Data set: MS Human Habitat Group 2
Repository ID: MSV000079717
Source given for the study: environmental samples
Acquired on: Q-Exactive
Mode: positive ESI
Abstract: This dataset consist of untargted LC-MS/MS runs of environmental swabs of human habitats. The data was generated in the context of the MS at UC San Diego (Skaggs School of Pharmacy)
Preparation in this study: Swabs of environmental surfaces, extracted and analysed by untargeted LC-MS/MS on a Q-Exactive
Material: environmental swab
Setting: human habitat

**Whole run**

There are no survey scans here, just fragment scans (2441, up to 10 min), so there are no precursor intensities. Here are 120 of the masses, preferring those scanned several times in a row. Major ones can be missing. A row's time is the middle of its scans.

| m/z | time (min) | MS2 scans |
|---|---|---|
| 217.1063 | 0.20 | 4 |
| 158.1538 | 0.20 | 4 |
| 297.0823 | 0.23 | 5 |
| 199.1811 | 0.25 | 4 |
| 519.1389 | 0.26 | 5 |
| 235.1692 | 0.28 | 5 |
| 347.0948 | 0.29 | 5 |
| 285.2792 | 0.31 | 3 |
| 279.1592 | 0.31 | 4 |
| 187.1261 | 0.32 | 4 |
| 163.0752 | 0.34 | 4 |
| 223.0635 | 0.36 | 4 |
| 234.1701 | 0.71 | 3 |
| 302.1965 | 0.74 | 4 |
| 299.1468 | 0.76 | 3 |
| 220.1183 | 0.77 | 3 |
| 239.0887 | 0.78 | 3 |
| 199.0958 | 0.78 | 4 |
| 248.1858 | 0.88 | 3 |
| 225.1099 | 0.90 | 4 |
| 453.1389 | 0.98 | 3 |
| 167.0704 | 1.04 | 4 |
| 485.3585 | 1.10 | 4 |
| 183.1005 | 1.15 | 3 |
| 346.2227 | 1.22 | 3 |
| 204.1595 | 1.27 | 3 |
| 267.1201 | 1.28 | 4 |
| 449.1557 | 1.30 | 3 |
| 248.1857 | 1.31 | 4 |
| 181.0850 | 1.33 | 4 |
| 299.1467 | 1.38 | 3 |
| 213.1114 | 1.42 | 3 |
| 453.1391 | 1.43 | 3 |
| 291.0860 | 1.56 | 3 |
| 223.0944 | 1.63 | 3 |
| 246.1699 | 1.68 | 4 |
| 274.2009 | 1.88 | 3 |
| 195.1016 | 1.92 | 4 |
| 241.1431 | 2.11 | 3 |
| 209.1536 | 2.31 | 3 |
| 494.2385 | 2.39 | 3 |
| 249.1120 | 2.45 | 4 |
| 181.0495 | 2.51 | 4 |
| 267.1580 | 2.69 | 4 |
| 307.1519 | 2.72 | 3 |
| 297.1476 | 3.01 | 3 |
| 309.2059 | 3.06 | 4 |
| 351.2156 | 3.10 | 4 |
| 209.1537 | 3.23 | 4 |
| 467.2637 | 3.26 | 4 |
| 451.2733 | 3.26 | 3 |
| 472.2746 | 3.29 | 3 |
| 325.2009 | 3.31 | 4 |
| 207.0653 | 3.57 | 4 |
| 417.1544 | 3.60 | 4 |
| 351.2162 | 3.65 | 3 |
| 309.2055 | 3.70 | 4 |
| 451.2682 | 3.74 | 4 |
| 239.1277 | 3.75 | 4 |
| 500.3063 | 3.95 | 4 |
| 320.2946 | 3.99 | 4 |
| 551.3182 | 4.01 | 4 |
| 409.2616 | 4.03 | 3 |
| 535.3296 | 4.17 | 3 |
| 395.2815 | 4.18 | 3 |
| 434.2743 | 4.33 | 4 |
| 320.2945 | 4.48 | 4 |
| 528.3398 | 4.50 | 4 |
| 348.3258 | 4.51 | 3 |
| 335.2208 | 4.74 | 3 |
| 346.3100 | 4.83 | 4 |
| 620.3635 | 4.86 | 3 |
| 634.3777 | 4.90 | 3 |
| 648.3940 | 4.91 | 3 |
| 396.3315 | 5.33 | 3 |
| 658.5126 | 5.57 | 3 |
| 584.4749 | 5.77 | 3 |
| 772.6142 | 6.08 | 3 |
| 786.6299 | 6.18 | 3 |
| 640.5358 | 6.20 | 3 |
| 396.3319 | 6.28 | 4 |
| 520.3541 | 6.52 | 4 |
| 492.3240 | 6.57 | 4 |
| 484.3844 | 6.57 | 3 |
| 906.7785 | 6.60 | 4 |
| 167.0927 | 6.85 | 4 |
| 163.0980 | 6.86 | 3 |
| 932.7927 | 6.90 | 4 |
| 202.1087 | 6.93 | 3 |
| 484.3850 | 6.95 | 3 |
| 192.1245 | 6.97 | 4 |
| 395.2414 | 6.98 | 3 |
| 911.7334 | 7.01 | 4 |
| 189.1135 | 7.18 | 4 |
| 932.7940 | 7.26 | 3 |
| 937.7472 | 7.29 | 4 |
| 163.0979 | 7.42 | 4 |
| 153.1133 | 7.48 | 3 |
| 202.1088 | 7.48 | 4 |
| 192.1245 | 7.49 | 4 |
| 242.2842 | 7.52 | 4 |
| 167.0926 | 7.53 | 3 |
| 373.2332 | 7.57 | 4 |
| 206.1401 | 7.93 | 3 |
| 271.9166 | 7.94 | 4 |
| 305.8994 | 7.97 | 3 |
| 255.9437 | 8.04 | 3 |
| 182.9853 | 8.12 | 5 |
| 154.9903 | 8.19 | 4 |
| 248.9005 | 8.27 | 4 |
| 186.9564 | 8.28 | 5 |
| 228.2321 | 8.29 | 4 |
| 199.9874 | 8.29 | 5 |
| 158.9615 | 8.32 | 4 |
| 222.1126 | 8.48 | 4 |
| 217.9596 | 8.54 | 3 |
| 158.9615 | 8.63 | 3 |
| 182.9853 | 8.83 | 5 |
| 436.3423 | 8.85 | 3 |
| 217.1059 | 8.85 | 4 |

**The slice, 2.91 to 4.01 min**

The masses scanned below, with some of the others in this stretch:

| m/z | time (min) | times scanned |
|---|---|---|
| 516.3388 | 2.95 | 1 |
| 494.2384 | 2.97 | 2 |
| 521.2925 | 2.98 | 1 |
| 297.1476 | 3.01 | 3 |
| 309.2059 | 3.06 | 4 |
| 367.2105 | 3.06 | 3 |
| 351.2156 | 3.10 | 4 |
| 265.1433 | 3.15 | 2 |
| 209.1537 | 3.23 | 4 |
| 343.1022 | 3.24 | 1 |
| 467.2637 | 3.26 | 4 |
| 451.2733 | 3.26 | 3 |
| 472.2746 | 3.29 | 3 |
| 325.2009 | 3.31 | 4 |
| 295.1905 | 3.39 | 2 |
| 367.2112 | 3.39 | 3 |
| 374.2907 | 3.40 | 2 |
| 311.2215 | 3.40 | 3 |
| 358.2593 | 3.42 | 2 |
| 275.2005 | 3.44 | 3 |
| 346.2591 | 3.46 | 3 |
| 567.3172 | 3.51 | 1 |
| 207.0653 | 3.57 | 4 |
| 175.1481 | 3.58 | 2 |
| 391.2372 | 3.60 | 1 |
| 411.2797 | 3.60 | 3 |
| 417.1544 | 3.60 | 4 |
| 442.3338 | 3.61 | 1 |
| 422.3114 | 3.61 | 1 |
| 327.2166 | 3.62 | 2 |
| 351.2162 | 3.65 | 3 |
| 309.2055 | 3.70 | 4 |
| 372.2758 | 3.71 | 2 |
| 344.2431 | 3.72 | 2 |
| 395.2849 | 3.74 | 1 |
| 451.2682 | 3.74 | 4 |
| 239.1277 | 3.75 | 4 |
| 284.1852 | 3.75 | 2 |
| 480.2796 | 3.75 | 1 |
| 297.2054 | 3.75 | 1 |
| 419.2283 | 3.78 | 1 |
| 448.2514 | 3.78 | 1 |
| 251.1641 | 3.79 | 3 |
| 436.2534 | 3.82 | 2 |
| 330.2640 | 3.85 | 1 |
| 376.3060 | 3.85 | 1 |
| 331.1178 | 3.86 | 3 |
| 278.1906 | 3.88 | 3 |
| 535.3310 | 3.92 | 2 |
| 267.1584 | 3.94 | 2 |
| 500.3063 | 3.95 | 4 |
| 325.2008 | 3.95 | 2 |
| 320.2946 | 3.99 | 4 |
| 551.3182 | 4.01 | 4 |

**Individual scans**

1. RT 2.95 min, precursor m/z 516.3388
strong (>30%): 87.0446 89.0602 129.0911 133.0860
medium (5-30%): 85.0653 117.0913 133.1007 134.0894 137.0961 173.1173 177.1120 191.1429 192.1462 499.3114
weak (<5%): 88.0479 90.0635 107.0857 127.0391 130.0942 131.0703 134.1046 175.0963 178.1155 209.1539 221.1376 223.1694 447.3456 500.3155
[M+NH4]+ of C23H46O11; best candidate, uncertain: C=CCOCCOCCOCCOCCOCCOCCOCCOCCOCCOCCO. Confidence 0.60. Likely class: Organooxygen compounds.
Peak assignments: 85.0653: C5H9O+; 87.0446: C4H7O2+; 89.0602: C4H9O2+; 117.0913: C6H13O2+; 129.0911: C7H13O2+; 131.0703: C6H11O3+; 133.0860: C6H13O3+; 133.1007: C10H13+; 137.0961: C9H13O+; 173.1173: C9H17O3+; 177.1120: C8H17O4+; 191.1429: C13H19O+; 499.3114: C23H47O11+ (NH3 lost)
Structure candidates for C23H46O11 [M+NH4]+, most likely first: C=CCOCCOCCOCCOCCOCCOCCOCCOCCOCCOCCO: 60%; other: 40%

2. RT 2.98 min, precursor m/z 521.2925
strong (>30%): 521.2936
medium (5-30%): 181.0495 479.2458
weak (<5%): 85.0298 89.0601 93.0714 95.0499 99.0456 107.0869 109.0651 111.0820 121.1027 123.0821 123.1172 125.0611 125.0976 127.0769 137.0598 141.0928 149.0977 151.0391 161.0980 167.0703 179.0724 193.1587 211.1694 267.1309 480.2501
Appears at about the same time as scan 1, and together they fit one molecule, C23H46O11, as [M+NH4]+ there and [M+Na]+ here. The ion is then C23H46NaO11+.

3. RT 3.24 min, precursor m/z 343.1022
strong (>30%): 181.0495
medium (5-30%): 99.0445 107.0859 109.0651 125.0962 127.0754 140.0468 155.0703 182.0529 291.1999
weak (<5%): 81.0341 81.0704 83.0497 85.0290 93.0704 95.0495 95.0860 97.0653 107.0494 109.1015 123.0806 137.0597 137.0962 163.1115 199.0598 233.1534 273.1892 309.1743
Ion C15H19O9+, likely [M+H]+ of C15H18O9; structure open. Confidence 0.79.
Peak assignments: 81.0341: C5H5O+; 81.0704: C6H9+; 83.0497: C5H7O+; 85.0290: C4H5O2+; 93.0704: C7H9+; 95.0495: C6H7O+; 95.0860: C7H11+; 99.0445: C5H7O2+; 107.0859: C8H11+; 109.0651: C7H9O+; 125.0962: C8H13O+; 127.0754: C7H11O2+; 155.0703: C8H11O3+ (C7H8O6 lost); 181.0495: C9H9O4+ (C6H10O5 lost)

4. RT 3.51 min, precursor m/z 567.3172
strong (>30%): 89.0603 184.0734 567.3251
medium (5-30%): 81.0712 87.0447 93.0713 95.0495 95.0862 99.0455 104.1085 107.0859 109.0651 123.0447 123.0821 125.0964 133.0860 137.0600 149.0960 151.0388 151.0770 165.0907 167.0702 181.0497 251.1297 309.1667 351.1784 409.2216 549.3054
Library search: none. No formula scored well. By mass alone: 133.0860 C6H13O3+, 125.0964 C8H13O+, 123.0447 C7H7O2+, 109.0651 C7H9O+, 107.0859 C8H11+, 95.0862 C7H11+, 95.0495 C6H7O+, 89.0603 C4H9O2+, 87.0447 C4H7O2+. Possible markers: 133.0860 (polyethylene glycol unit), 89.0603 (polyethylene glycol unit).

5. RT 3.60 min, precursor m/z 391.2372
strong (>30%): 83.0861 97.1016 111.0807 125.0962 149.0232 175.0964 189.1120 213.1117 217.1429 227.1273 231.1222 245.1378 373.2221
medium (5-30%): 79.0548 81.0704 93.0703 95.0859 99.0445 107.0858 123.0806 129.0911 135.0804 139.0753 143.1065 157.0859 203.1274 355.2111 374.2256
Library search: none. No formula scored well. By mass alone: 135.0804 C9H11O+, 129.0911 C7H13O2+, 125.0962 C8H13O+, 111.0807 C7H11O+, 107.0858 C8H11+, 99.0445 C5H7O2+, 97.1016 C7H13+, 95.0859 C7H11+, 93.0703 C7H9+, 83.0861 C6H11+, 81.0704 C6H9+, 79.0548 C6H7+.

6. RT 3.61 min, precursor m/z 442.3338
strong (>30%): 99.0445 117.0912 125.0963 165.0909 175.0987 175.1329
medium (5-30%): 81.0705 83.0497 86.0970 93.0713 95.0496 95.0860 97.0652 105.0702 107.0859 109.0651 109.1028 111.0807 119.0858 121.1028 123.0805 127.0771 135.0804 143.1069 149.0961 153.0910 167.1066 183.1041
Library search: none. Formula candidates: C25H48NO3S+ 0.34. By mass alone: 149.0961 C10H13O+, 143.1069 C8H15O2+, 135.0804 C9H11O+, 125.0963 C8H13O+, 119.0858 C9H11+, 117.0912 C6H13O2+, 111.0807 C7H11O+, 109.0651 C7H9O+, 107.0859 C8H11+, 105.0702 C8H9+, 99.0445 C5H7O2+, 97.0652 C6H9O+, 95.0860 C7H11+, 95.0496 C6H7O+, 86.0970 C5H12N+, 83.0497 C5H7O+, 81.0705 C6H9+. Possible markers: 86.0970 (leucine or isoleucine immonium).

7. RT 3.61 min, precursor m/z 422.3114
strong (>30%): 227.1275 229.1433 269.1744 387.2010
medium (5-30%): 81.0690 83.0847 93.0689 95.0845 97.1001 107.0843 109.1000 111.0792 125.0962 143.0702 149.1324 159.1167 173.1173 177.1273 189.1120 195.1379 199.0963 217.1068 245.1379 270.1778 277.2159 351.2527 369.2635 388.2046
Ion formula C21H44NO7+; adduct and structure open. Confidence 0.93. Likely class: Fatty Acyls.
Peak assignments: 81.0690: C6H9+; 83.0847: C6H11+; 125.0962: C8H13O+; 143.0702: C7H11O3+; 149.1324: C11H17+; 159.1167: C12H15+; 173.1173: C9H17O3+; 177.1273: C12H17O+; 189.1120: C9H17O4+; 195.1379: C12H19O2+; 199.0963: C10H15O4+; 217.1068: C10H17O5+; 227.1275: C12H19O4+; 229.1433: C12H21O4+; 277.2159: C18H29O2+; 351.2527: C21H35O4+; 369.2635: C21H37O5+ (2 H2O + NH3 lost)

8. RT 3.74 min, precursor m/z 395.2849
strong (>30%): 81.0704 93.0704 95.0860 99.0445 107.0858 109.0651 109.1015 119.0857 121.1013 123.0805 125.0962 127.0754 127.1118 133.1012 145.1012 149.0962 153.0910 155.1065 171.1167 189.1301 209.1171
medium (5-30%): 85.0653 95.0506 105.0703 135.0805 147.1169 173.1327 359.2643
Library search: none. No formula scored well. Precursor loses 2 H2O to 359.2643. By mass alone: 173.1327 C13H17+, 171.1167 C13H15+, 149.0962 C10H13O+, 147.1169 C11H15+, 145.1012 C11H13+, 135.0805 C9H11O+, 133.1012 C10H13+, 127.1118 C8H15O+, 127.0754 C7H11O2+, 125.0962 C8H13O+, 121.1013 C9H13+, 119.0857 C9H11+, 109.1015 C8H13+, 109.0651 C7H9O+, 107.0858 C8H11+, 105.0703 C8H9+, 99.0445 C5H7O2+, 95.0860 C7H11+, 93.0704 C7H9+, 85.0653 C5H9O+, 81.0704 C6H9+.

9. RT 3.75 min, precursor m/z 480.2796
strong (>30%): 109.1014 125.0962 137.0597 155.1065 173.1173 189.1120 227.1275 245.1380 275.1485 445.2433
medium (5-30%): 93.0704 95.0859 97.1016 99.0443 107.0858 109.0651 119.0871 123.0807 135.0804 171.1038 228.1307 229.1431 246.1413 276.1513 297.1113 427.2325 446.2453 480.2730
Best ion formula, uncertain: C22H42NO10+.
Peak assignments: 93.0704: C7H9+; 95.0859: C7H11+; 97.1016: C7H13+; 99.0443: C5H7O2+; 107.0858: C8H11+; 109.0651: C7H9O+; 109.1014: C8H13+; 125.0962: C8H13O+; 135.0804: C9H11O+; 137.0597: C8H9O2+; 155.1065: C9H15O2+; 171.1038: C12H13N+•; 173.1173: C9H17O3+; 189.1120: C9H17O4+; 227.1275: C12H19O4+; 229.1431: C12H21O4+; 245.1380: C12H21O5+; 275.1485: C13H23O6+; 427.2325: C22H35O8+ (2 H2O + NH3 lost); 445.2433: C22H37O9+ (H2O + NH3 lost)

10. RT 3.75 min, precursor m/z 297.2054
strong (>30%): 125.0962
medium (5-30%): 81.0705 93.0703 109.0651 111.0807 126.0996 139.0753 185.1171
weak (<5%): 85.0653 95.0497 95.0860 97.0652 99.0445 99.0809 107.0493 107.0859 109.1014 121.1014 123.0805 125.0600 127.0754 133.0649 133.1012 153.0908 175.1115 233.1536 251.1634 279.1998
Best ion formula, uncertain: C17H29O4+. Confidence 0.81.
Peak assignments: 81.0705: C6H9+; 85.0653: C5H9O+; 93.0703: C7H9+; 95.0860: C7H11+; 99.0445: C5H7O2+ (C12H22O2 lost); 107.0859: C8H11+ (C9H18O4 lost); 109.0651: C7H9O+ (C10H20O3 lost); 111.0807: C7H11O+ (C10H18O3 lost); 125.0962: C8H13O+ (C9H16O3 lost); 139.0753: C8H11O2+ (C9H18O2 lost); 185.1171: C10H17O3+ (C7H12O lost)

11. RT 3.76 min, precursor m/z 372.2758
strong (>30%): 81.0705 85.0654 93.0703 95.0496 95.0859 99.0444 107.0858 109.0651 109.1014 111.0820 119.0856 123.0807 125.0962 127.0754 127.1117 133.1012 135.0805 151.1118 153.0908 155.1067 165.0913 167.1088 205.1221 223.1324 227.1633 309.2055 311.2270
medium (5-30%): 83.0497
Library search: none. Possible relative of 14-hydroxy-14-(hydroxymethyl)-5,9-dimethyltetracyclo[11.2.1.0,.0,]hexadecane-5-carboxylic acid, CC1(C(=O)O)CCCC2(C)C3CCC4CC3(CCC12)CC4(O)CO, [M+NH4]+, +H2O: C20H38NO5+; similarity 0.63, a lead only. Formula candidates: C20H38NO5+ 0.30. By mass alone: 155.1067 C9H15O2+, 151.1118 C10H15O+, 135.0805 C9H11O+, 133.1012 C10H13+, 127.1117 C8H15O+, 127.0754 C7H11O2+, 125.0962 C8H13O+, 119.0856 C9H11+, 109.1014 C8H13+, 109.0651 C7H9O+, 107.0858 C8H11+, 99.0444 C5H7O2+, 95.0859 C7H11+, 95.0496 C6H7O+, 93.0703 C7H9+, 85.0654 C5H9O+, 83.0497 C5H7O+, 81.0705 C6H9+.

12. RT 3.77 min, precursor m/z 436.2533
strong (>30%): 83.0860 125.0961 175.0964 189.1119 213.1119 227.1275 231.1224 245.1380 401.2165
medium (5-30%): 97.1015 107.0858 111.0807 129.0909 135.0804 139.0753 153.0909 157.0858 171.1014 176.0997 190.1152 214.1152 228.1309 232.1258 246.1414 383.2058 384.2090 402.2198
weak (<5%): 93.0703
Best ion formula, uncertain: C20H38NO9+.
Peak assignments: 83.0860: C6H11+; 93.0703: C7H9+; 97.1015: C7H13+; 107.0858: C8H11+; 111.0807: C7H11O+; 125.0961: C8H13O+; 129.0909: C7H13O2+; 135.0804: C9H11O+; 139.0753: C8H11O2+; 153.0909: C9H13O2+; 157.0858: C8H13O3+; 171.1014: C9H15O3+; 175.0964: C8H15O4+; 189.1119: C9H17O4+; 213.1119: C11H17O4+; 227.1275: C12H19O4+; 231.1224: C11H19O5+; 245.1380: C12H21O5+ (C8H17NO4 lost); 383.2058: C20H31O7+ (2 H2O + NH3 lost); 401.2165: C20H33O8+ (H2O + NH3 lost)

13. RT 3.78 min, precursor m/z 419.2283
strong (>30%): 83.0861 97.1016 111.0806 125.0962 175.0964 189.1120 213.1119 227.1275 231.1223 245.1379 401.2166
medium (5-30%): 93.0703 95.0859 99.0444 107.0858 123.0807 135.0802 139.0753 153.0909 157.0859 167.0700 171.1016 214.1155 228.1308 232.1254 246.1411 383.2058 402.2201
Best ion formula, uncertain: C20H35O9+.
Peak assignments: 83.0861: C6H11+; 93.0703: C7H9+; 95.0859: C7H11+; 97.1016: C7H13+; 99.0444: C5H7O2+; 107.0858: C8H11+; 111.0806: C7H11O+; 125.0962: C8H13O+; 135.0802: C9H11O+; 139.0753: C8H11O2+; 153.0909: C9H13O2+; 157.0859: C8H13O3+; 167.0700: C9H11O3+; 171.1016: C9H15O3+; 175.0964: C8H15O4+; 189.1120: C9H17O4+; 213.1119: C11H17O4+; 227.1275: C12H19O4+ (C8H16O5 lost); 231.1223: C11H19O5+ (C9H16O4 lost); 245.1379: C12H21O5+ (C8H14O4 lost); 383.2058: C20H31O7+ (2 H2O lost); 401.2166: C20H33O8+ (H2O lost)

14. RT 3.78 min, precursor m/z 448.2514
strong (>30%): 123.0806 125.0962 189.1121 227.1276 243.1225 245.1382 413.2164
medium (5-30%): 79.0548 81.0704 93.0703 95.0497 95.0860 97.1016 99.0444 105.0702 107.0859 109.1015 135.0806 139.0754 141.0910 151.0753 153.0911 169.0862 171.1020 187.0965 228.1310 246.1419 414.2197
Best ion formula, uncertain: C21H38NO9+.
Peak assignments: 79.0548: C6H7+; 81.0704: C6H9+; 93.0703: C7H9+; 95.0497: C6H7O+; 95.0860: C7H11+; 97.1016: C7H13+; 99.0444: C5H7O2+; 105.0702: C8H9+; 107.0859: C8H11+; 109.1015: C8H13+; 125.0962: C8H13O+; 135.0806: C9H11O+; 139.0754: C8H11O2+; 141.0910: C8H13O2+; 151.0753: C9H11O2+; 153.0911: C9H13O2+; 169.0862: C9H13O3+; 171.1020: C9H15O3+; 187.0965: C9H15O4+; 189.1121: C9H17O4+; 227.1276: C12H19O4+; 243.1225: C12H19O5+; 245.1382: C12H21O5+; 413.2164: C21H33O8+ (H2O + NH3 lost)

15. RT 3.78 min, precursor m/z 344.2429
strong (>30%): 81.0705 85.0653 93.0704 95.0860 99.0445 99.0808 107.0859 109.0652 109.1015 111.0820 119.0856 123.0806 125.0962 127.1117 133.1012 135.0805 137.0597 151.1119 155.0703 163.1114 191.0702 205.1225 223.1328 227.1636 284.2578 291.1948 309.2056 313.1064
Ion formula C18H34NO5+; adduct and structure open. This scan alone may not settle the call. Confidence 0.94.
Peak assignments: 81.0705: C6H9+; 85.0653: C5H9O+; 93.0704: C7H9+; 95.0860: C7H11+; 99.0445: C5H7O2+; 99.0808: C6H11O+; 107.0859: C8H11+; 109.0652: C7H9O+; 109.1015: C8H13+; 119.0856: C9H11+; 125.0962: C8H13O+; 127.1117: C8H15O+; 133.1012: C10H13+; 135.0805: C9H11O+; 137.0597: C8H9O2+; 151.1119: C10H15O+ (C8H19NO4 lost); 155.0703: C8H11O3+ (C10H23NO2 lost); 163.1114: C11H15O+; 227.1636: C13H23O3+ (C5H11NO2 lost); 291.1948: C18H27O3+ (2 H2O + NH3 lost); 309.2056: C18H29O4+ (H2O + NH3 lost)

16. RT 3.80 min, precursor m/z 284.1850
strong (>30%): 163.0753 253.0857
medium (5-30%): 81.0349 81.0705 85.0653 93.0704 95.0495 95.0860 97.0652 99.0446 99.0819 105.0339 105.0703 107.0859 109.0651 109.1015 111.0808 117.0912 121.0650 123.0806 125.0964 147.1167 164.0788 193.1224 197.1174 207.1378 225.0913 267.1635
Best ion formula, uncertain: C15H26NO4+. Confidence 0.60.
Peak assignments: 81.0705: C6H9+; 85.0653: C5H9O+ (C10H17NO3 lost); 93.0704: C7H9+ (C8H17NO4 lost); 95.0495: C6H7O+ (C9H19NO3 lost); 95.0860: C7H11+ (C8H15NO4 lost); 97.0652: C6H9O+ (C9H17NO3 lost); 99.0446: C5H7O2+ (C10H19NO2 lost); 105.0339: C7H5O+; 105.0703: C8H9+ (C7H17NO4 lost); 107.0859: C8H11+ (C7H15NO4 lost); 109.0651: C7H9O+ (C8H17NO3 lost); 109.1015: C8H13+ (C7H13NO4 lost); 111.0808: C7H11O+ (C8H15NO3 lost); 117.0912: C6H13O2+ (C9H13NO2 lost); 121.0650: C8H9O+ (C7H17NO3 lost); 125.0964: C8H13O+ (C7H13NO3 lost); 147.1167: C11H15+ (C4H11NO4 lost); 193.1224: C12H17O2+ (C3H9NO2 lost); 197.1174: C11H17O3+ (C4H9NO lost); 207.1378: C13H19O2+ (C2H7NO2 lost)

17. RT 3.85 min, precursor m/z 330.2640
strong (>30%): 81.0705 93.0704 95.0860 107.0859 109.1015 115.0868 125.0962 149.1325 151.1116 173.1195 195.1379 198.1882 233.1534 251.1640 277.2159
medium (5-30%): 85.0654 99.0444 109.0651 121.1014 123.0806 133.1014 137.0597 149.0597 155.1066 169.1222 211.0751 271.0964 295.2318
Ion formula C18H36NO4+; adduct and structure open. Confidence 0.99.
Peak assignments: 81.0705: C6H9+; 85.0654: C5H9O+; 93.0704: C7H9+; 95.0860: C7H11+; 99.0444: C5H7O2+; 107.0859: C8H11+; 109.0651: C7H9O+; 109.1015: C8H13+; 121.1014: C9H13+; 125.0962: C8H13O+; 133.1014: C10H13+; 137.0597: C8H9O2+; 149.0597: C9H9O2+; 149.1325: C11H17+; 151.1116: C10H15O+; 155.1066: C9H15O2+ (C9H21NO2 lost); 169.1222: C10H17O2+ (C8H19NO2 lost); 173.1195: C12H15N+•; 277.2159: C18H29O2+ (2 H2O + NH3 lost)

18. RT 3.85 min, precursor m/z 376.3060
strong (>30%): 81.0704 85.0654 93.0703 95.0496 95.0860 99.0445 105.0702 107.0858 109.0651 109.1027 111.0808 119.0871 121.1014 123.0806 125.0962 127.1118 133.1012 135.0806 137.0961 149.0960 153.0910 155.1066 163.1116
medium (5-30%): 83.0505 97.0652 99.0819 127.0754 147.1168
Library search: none. Formula candidates: C20H42NO5+ 0.78. The first would be C20H38O5 as [M+NH4]+. Assuming C20H42NO5+: peaks explained: 163.1116 C11H15O+, 155.1066 C9H15O2+, 153.0910 C9H13O2+, 149.0960 C10H13O+, 147.1168 C11H15+, 137.0961 C9H13O+, 135.0806 C9H11O+, 133.1012 C10H13+, 127.1118 C8H15O+, 127.0754 C7H11O2+, 125.0962 C8H13O+, 121.1014 C9H13+, 111.0808 C7H11O+, 109.0651 C7H9O+, 107.0858 C8H11+, 105.0702 C8H9+, 99.0445 C5H7O2+, 97.0652 C6H9O+, 95.0860 C7H11+, 95.0496 C6H7O+, 93.0703 C7H9+, 85.0654 C5H9O+, 81.0704 C6H9+.

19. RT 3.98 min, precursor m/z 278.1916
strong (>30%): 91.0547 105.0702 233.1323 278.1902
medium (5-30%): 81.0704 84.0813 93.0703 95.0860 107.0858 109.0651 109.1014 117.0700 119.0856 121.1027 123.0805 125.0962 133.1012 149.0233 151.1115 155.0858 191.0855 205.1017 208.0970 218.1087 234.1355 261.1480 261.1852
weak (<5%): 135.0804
Ion formula C20H24N+; adduct and structure open. Confidence 0.95. Likely class: Dibenzocycloheptenes. This scan alone may not settle the call.
Peak assignments: 81.0704: C6H9+ (C14H15N lost); 84.0813: C5H10N+ (C15H14 lost); 91.0547: C7H7+ (C13H17N lost); 93.0703: C7H9+ (C13H15N lost); 95.0860: C7H11+ (C13H13N lost); 105.0702: C8H9+ (C12H15N lost); 107.0858: C8H11+ (C12H13N lost); 109.1014: C8H13+ (C12H11N lost); 117.0700: C9H9+ (C11H15N lost); 119.0856: C9H11+ (C11H13N lost); 133.1012: C10H13+ (C10H11N lost); 155.0858: C12H11+ (C8H13N lost); 191.0855: C15H11+ (C5H13N lost); 205.1017: C16H13+ (C4H11N lost); 218.1087: C17H14+•; 233.1323: C18H17+ (C2H7N lost); 278.1902: C20H24N+ (precursor)

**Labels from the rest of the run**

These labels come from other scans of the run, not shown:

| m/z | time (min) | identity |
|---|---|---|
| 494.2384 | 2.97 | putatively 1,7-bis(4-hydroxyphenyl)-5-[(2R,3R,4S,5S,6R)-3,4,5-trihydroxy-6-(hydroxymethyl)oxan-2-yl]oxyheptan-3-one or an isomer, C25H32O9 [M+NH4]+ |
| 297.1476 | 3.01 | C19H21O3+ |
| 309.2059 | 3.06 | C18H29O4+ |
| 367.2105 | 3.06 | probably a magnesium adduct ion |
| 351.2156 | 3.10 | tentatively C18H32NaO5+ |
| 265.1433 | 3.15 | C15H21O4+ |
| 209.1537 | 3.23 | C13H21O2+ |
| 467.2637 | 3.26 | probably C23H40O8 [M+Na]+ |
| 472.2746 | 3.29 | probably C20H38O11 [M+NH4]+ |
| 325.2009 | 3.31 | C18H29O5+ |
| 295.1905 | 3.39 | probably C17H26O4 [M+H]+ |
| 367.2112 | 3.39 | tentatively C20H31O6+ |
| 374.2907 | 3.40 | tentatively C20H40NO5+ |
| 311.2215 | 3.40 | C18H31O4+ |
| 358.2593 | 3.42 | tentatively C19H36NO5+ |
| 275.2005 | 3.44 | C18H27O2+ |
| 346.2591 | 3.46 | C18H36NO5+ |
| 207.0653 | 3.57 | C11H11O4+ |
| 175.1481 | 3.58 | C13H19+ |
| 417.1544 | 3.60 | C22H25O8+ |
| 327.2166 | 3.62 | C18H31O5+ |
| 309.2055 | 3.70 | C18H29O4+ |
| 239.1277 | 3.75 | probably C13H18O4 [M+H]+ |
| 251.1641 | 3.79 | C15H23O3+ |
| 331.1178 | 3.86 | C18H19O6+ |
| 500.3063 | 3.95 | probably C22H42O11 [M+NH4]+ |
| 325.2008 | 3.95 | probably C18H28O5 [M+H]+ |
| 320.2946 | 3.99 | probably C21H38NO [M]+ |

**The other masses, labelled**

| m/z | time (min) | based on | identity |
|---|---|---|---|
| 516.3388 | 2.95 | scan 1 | tentatively C=CCOCCOCCOCCOCCOCCOCCOCCOCCOCCOCCO, C23H46O11 [M+NH4]+, usually a lab contaminant |
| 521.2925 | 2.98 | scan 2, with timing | probably [M+Na]+ of the molecule that gives 516.3388 (tentatively C=CCOCCOCCOCCOCCOCCOCCOCCOCCOCCOCCO), usually a lab contaminant |
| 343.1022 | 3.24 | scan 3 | probably C15H18O9 [M+H]+ |
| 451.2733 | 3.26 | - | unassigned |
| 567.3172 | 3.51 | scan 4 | unassigned |
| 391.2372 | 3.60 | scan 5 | unassigned |
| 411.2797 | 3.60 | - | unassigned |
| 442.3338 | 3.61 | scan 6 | unassigned |
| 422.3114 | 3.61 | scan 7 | C21H44NO7+ |
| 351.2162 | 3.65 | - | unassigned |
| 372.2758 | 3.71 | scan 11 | unassigned |
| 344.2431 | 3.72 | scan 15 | probably C18H34NO5+ |
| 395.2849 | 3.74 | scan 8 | unassigned |
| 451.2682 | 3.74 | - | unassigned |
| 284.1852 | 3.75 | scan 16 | tentatively C15H26NO4+ |
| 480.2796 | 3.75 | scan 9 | tentatively C22H42NO10+ |
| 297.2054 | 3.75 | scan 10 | tentatively C17H29O4+ |
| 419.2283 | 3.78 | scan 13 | tentatively C20H35O9+ |
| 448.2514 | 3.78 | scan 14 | tentatively C21H38NO9+ |
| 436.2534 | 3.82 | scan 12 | tentatively C20H38NO9+ |
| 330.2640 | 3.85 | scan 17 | C18H36NO4+ |
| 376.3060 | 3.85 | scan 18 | unassigned |
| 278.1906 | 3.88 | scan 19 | probably C20H24N+ |
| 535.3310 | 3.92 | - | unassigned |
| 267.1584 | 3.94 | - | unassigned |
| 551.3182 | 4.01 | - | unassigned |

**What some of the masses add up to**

- At 2.95 min, 2 masses probably come from one molecule, tentatively C=CCOCCOCCOCCOCCOCCOCCOCCOCCOCCOCCO (C23H46O11), usually a lab contaminant: 516.3388 [M+NH4]+ and 521.2925 [M+Na]+.